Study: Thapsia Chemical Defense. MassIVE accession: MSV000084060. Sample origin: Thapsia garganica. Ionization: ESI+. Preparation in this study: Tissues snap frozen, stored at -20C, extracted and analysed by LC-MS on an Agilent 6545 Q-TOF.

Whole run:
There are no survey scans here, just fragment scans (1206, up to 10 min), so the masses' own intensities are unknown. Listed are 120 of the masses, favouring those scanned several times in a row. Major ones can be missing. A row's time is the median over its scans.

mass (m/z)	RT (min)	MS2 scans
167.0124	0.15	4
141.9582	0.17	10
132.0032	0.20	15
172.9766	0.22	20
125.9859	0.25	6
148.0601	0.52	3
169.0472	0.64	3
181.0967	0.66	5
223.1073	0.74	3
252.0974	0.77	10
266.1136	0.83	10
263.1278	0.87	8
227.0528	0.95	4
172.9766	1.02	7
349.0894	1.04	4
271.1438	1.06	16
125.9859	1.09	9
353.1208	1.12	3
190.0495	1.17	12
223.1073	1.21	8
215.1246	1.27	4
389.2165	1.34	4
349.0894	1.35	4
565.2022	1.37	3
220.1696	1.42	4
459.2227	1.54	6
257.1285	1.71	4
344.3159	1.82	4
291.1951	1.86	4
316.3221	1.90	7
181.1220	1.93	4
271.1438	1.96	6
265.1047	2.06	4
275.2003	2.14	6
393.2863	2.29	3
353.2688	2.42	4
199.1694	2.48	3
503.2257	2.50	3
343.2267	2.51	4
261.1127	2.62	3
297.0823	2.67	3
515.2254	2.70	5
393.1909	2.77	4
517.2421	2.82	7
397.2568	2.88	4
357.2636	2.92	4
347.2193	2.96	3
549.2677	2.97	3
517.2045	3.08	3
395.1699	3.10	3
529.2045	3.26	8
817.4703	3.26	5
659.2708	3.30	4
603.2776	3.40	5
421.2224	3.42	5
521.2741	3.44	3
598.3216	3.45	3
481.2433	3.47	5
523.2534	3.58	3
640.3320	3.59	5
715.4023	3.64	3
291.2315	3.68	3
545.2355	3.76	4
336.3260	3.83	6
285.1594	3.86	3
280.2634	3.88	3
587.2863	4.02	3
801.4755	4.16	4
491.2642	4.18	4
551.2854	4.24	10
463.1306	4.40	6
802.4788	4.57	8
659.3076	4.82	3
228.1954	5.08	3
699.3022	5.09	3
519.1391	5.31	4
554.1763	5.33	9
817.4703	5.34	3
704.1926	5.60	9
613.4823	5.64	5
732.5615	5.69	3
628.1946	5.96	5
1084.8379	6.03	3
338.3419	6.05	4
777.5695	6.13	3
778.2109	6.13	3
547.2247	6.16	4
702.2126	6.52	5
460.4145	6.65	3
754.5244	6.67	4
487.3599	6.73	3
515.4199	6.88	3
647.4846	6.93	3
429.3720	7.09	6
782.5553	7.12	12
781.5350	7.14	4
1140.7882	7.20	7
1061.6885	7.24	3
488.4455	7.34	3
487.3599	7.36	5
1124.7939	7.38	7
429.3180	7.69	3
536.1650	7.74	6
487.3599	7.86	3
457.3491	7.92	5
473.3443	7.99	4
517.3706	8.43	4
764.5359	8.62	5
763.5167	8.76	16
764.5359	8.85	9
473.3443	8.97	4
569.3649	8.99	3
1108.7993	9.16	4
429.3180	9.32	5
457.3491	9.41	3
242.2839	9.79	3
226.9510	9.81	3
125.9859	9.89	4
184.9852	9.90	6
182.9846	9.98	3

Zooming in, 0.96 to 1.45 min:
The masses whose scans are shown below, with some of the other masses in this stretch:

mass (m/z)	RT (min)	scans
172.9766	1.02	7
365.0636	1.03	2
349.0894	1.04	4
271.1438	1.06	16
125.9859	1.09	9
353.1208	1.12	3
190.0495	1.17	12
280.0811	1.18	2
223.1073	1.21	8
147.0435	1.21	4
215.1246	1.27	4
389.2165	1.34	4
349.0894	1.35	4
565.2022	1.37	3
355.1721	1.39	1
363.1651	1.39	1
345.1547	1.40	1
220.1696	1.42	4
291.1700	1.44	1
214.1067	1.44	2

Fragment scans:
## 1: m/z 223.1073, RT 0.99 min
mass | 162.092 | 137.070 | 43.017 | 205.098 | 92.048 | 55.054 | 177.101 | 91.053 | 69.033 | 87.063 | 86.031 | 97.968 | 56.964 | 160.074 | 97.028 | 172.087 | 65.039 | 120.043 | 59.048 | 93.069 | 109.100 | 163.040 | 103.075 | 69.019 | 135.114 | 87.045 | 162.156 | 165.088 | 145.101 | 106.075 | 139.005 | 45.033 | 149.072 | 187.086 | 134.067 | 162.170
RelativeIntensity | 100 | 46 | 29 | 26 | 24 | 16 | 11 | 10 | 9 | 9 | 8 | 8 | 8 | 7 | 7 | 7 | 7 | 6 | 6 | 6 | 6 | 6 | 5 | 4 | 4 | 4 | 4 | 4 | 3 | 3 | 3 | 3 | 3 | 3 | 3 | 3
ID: Ion C11H15N2O3+, likely [M+H]+ of C11H14N2O3; structure open. Confidence 0.96.
Peak assignments:
43.017 = C2H3O+
55.054 = C4H7+
59.048 = C3H7O+
65.039 = C5H5+
69.033 = C4H5O+
87.045 = C4H7O2+
91.053 = C7H7+
92.048 = C6H6N+
93.069 = C7H9+
97.028 = C5H5O2+
103.075 = C5H11O2+
109.100 = C8H13+
120.043 = C7H6NO+
137.070 = C7H9N2O+ loss of C4H6O2
162.092 = C10H12NO+ loss of CH3NO2
163.040 = C9H7O3+ loss of C2H8N2
177.101 = C10H13N2O+ loss of CH2O2
205.098 = C11H13N2O2+ loss of H2O
Structure candidates for C11H14N2O3 [M+H]+, most likely first:
0.05 4-(4-carbamoylanilino)butanoic acid, NC(=O)c1ccc(NCCCC(=O)O)cc1
0.05 4-[(2-hydroxy-2-methylpropanoyl)amino]benzamide, CC(C)(O)C(=O)Nc1ccc(C(N)=O)cc1
0.90 other

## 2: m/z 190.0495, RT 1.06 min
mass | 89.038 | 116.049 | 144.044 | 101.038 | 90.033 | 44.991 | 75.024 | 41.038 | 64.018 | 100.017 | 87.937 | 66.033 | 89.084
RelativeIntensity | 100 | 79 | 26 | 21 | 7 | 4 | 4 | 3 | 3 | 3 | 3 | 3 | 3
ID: C10H7NO3, seen as [M+H]+. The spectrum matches Kynurenic acid, O=C(O)c1cc(=O)c2ccccc2[nH]1 (MSI level 2). Class: Organoheterocyclic compounds > Quinolines and derivatives.
Peak assignments:
89.038 = C7H5+
90.033 = C6H4N+
101.038 = C8H5+ loss of C2H3NO3
116.049 = C8H6N+ loss of C2H2O3
144.044 = C9H6NO+ loss of CH2O2

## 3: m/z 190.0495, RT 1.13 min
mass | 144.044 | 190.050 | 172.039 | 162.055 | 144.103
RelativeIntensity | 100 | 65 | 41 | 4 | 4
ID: Likely Kynurenic acid, O=C(O)c1cc(=O)c2ccccc2[nH]1 (C10H7NO3, [M+H]+). Confidence 0.78.
Peak assignments:
144.044 = C9H6NO+ loss of CH2O2
172.039 = C10H6NO2+ loss of H2O
190.050 = precursor
Structure candidates for C10H7NO3 [M+H]+, most likely first:
0.78 Kynurenic acid, O=C(O)c1cc(=O)c2ccccc2[nH]1
0.04 8-hydroxy-2-quinolinecarboxylic acid, O=C(O)c1ccc2cccc(O)c2n1
0.18 other

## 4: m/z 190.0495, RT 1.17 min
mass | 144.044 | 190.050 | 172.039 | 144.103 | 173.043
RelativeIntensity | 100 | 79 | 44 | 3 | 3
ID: Likely Kynurenic acid, O=C(O)c1cc(=O)c2ccccc2[nH]1 (C10H7NO3, [M+H]+). Confidence 0.78.
Peak assignments:
144.044 = C9H6NO+ loss of CH2O2
172.039 = C10H6NO2+ loss of H2O
190.050 = precursor
Structure candidates for C10H7NO3 [M+H]+, most likely first:
0.78 Kynurenic acid, O=C(O)c1cc(=O)c2ccccc2[nH]1
0.04 8-hydroxy-2-quinolinecarboxylic acid, O=C(O)c1ccc2cccc(O)c2n1
0.18 other

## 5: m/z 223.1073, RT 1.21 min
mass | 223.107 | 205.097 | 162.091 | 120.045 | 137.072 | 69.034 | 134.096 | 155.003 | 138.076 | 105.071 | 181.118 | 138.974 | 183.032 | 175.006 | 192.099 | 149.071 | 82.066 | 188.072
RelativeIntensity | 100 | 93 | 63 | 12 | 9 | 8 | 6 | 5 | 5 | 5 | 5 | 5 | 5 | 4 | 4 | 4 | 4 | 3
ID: Ion C11H15N2O3+, likely [M+H]+ of C11H14N2O3; structure open. Confidence 0.84.
Peak assignments:
69.034 = C4H5O+
105.071 = C8H9+
120.045 = C7H6NO+
134.096 = C9H12N+ loss of C2H3NO3
137.072 = C7H9N2O+ loss of C4H6O2
162.091 = C10H12NO+ loss of CH3NO2
205.097 = C11H13N2O2+ loss of H2O
223.107 = precursor

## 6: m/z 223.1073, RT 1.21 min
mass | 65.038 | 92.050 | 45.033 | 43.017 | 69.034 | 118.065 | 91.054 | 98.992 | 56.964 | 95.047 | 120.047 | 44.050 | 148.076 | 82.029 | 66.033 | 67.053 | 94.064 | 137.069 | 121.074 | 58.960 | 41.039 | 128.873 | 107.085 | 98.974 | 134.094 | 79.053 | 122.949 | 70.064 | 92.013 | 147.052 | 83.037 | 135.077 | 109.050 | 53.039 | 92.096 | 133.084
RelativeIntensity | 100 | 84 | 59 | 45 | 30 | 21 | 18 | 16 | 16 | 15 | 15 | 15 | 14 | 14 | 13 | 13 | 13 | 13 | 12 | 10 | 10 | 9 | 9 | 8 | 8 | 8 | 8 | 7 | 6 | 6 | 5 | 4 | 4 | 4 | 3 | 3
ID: Ion C11H15N2O3+, likely [M+H]+ of C11H14N2O3; structure open. Confidence 0.82.
Peak assignments:
41.039 = C3H5+
43.017 = C2H3O+
44.050 = C2H6N+
45.033 = C2H5O+
65.038 = C5H5+
66.033 = C4H4N+
67.053 = C5H7+
69.034 = C4H5O+
70.064 = C4H8N+
79.053 = C6H7+
82.029 = C4H4NO+
91.054 = C7H7+
92.050 = C6H6N+
94.064 = C6H8N+
107.085 = C8H11+
118.065 = C8H8N+
137.069 = C7H9N2O+ loss of C4H6O2
148.076 = C9H10NO+ loss of C2H5NO2

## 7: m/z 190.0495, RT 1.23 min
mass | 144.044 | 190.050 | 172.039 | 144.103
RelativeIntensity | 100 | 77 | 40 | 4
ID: Likely Kynurenic acid, O=C(O)c1cc(=O)c2ccccc2[nH]1 (C10H7NO3, [M+H]+). Confidence 0.78.
Peak assignments:
144.044 = C9H6NO+ loss of CH2O2
172.039 = C10H6NO2+ loss of H2O
190.050 = precursor
Structure candidates for C10H7NO3 [M+H]+, most likely first:
0.78 Kynurenic acid, O=C(O)c1cc(=O)c2ccccc2[nH]1
0.04 8-hydroxy-2-quinolinecarboxylic acid, O=C(O)c1ccc2cccc(O)c2n1
0.18 other

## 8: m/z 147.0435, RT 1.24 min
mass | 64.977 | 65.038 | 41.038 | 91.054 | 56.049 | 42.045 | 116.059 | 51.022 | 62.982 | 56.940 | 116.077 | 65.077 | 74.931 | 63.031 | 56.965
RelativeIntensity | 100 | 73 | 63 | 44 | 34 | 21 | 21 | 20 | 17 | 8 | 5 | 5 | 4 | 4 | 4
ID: The ion is C9H7O2+. This scan alone may not settle the call.

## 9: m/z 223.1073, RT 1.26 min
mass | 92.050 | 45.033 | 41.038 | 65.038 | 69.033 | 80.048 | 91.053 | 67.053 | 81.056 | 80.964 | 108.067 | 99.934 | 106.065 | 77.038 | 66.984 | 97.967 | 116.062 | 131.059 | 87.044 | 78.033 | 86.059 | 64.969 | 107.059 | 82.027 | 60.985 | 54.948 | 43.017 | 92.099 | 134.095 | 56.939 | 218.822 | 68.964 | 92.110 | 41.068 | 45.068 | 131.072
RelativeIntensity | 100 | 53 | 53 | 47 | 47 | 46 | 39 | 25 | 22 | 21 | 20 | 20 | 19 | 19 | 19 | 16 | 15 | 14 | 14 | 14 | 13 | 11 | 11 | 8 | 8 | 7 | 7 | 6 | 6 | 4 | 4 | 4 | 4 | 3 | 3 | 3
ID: Ion C11H15N2O3+, likely [M+H]+ of C11H14N2O3; structure open. Confidence 0.81.
Peak assignments:
41.038 = C3H5+
43.017 = C2H3O+
45.033 = C2H5O+
65.038 = C5H5+
69.033 = C4H5O+
77.038 = C6H5+
78.033 = C5H4N+
80.048 = C5H6N+
82.027 = C4H4NO+
86.059 = C4H8NO+
87.044 = C4H7O2+
91.053 = C7H7+
92.050 = C6H6N+
106.065 = C7H8N+
107.059 = C6H7N2+
116.062 = C9H8+•
134.095 = C9H12N+ loss of C2H3NO3

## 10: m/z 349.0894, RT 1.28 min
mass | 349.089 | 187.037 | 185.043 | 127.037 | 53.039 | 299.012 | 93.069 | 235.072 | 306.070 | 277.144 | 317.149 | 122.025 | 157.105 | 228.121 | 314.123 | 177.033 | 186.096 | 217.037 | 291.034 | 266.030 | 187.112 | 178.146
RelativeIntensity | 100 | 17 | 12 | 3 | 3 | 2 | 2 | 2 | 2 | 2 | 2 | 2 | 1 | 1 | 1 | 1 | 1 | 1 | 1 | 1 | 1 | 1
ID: Ion C15H18NaO8+, likely [M+Na]+ of C15H18O8; structure open. Confidence 0.86.
Peak assignments:
53.039 = C4H5+
93.069 = C7H9+
127.037 = C6H7O3+
187.037 = C9H8NaO3+
349.089 = precursor
Structure candidates for C15H18O8 [M+Na]+, most likely first:
0.18 O=C(O)C=Cc1ccccc1OC1OC(CO)C(O)C(O)C1O
0.82 other

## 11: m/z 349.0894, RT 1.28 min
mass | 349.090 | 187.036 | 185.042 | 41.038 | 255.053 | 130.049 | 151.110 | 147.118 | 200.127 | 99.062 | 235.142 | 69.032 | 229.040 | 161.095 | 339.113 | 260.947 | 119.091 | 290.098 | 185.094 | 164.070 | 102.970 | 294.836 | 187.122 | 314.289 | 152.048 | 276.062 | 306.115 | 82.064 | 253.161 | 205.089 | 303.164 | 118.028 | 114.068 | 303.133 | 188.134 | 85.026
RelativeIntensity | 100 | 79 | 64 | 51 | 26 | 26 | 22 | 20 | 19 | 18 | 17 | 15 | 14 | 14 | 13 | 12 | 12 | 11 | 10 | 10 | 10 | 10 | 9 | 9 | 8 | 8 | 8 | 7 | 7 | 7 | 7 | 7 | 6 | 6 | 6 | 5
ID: Ion C15H18NaO8+, likely [M+Na]+ of C15H18O8; structure open. Confidence 0.70.
Peak assignments:
41.038 = C3H5+
69.032 = C2H6NaO+
85.026 = C2H6NaO2+
147.118 = C11H15+
161.095 = C11H13O+
185.042 = C6H10NaO5+
185.094 = C11H14NaO+
187.036 = C9H8NaO3+
349.090 = precursor

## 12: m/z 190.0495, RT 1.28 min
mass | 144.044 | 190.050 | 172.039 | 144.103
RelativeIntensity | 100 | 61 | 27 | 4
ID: Likely Kynurenic acid, O=C(O)c1cc(=O)c2ccccc2[nH]1 (C10H7NO3, [M+H]+). Confidence 0.78.
Peak assignments:
144.044 = C9H6NO+ loss of CH2O2
172.039 = C10H6NO2+ loss of H2O
190.050 = precursor
Structure candidates for C10H7NO3 [M+H]+, most likely first:
0.78 Kynurenic acid, O=C(O)c1cc(=O)c2ccccc2[nH]1
0.04 8-hydroxy-2-quinolinecarboxylic acid, O=C(O)c1ccc2cccc(O)c2n1
0.18 other

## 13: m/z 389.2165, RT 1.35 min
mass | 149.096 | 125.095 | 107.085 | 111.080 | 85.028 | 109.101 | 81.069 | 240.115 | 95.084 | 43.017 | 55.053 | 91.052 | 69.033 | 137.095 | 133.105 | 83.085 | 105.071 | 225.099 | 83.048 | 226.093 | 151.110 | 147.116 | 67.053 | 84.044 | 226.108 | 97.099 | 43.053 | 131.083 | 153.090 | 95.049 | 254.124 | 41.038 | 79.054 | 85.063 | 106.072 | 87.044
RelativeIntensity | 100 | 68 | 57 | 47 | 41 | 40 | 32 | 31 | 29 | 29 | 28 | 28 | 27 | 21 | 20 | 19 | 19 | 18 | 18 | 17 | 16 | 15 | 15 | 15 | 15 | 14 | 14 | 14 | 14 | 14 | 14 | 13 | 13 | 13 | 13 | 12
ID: Ion C19H33O8+, likely [M+H]+ of C19H32O8; structure open. Confidence 0.97.
Peak assignments:
41.038 = C3H5+
43.017 = C2H3O+
43.053 = C3H7+
55.053 = C4H7+
67.053 = C5H7+
69.033 = C4H5O+
79.054 = C6H7+
81.069 = C6H9+
83.085 = C6H11+
85.028 = C4H5O2+
87.044 = C4H7O2+
95.049 = C6H7O+
95.084 = C7H11+
107.085 = C8H11+
109.101 = C8H13+
111.080 = C7H11O+
125.095 = C8H13O+
137.095 = C9H13O+
147.116 = C11H15+
149.096 = C10H13O+
153.090 = C9H13O2+
240.115 = C16H16O2+•

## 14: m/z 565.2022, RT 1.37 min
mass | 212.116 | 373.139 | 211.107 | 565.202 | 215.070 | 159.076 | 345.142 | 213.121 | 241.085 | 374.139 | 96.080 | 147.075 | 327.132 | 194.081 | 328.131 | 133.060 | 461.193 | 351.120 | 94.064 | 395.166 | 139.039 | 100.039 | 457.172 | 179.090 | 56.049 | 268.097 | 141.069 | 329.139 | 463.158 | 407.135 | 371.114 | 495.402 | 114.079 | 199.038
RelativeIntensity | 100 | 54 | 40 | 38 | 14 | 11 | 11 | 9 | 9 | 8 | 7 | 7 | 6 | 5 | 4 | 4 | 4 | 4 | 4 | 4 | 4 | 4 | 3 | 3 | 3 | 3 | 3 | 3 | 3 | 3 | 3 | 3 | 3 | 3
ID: Ranked ion formulas (unconfirmed): C26H33N2O12+, score 0.11. Small ions: 147.075 C5H11N2O3+, 96.080 C6H10N+.

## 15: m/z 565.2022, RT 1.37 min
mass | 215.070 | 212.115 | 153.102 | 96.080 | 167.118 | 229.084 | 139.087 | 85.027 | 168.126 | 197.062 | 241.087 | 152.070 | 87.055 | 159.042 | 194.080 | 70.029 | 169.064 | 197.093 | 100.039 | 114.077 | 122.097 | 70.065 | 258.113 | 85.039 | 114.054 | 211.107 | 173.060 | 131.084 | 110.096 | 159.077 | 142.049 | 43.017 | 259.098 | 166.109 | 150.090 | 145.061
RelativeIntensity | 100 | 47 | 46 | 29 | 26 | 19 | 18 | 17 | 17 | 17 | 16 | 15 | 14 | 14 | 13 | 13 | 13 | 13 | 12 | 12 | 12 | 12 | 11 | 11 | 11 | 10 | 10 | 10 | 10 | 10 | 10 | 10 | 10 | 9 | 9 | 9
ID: Small ions: 167.118 C9H15N2O+, 142.049 C6H8NO3+, 114.054 C5H8NO2+, 110.096 C7H12N+, 100.039 C4H6NO2+, 96.080 C6H10N+, 87.055 C3H7N2O+, 85.039 C3H5N2O+, 70.065 C4H8N+, 70.029 C3H4NO+, 43.017 C2H3O+.

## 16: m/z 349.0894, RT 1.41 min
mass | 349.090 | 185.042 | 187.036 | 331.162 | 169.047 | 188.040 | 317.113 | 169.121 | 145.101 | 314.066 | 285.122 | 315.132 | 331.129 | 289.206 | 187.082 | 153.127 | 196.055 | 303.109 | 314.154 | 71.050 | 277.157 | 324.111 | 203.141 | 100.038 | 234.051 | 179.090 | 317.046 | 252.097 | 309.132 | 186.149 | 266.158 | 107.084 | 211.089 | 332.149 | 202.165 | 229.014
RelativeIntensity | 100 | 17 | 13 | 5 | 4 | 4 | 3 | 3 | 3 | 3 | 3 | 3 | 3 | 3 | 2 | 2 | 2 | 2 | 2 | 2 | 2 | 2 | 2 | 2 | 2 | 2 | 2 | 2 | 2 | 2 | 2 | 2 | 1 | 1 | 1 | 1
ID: Ion C15H18NaO8+, likely [M+Na]+ of C15H18O8; structure open.

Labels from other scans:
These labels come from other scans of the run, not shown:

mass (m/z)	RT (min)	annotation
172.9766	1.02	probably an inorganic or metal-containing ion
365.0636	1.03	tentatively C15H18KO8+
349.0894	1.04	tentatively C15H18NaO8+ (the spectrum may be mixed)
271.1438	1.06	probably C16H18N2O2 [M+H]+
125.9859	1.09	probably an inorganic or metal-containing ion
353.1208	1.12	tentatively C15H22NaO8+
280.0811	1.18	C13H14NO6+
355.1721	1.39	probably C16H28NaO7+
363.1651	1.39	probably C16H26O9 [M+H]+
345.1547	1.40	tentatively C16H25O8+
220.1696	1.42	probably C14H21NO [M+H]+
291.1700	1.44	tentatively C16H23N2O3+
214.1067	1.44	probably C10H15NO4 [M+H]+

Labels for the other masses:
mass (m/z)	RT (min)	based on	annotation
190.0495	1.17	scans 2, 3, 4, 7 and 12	putatively Kynurenic acid, C10H7NO3 [M+H]+
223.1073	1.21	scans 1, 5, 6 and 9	probably C11H14N2O3 [M+H]+
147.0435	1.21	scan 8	probably C9H7O2+
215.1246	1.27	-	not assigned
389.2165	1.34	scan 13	probably C19H32O8 [M+H]+
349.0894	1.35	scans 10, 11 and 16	probably C15H18O8 [M+Na]+
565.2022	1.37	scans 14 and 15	not assigned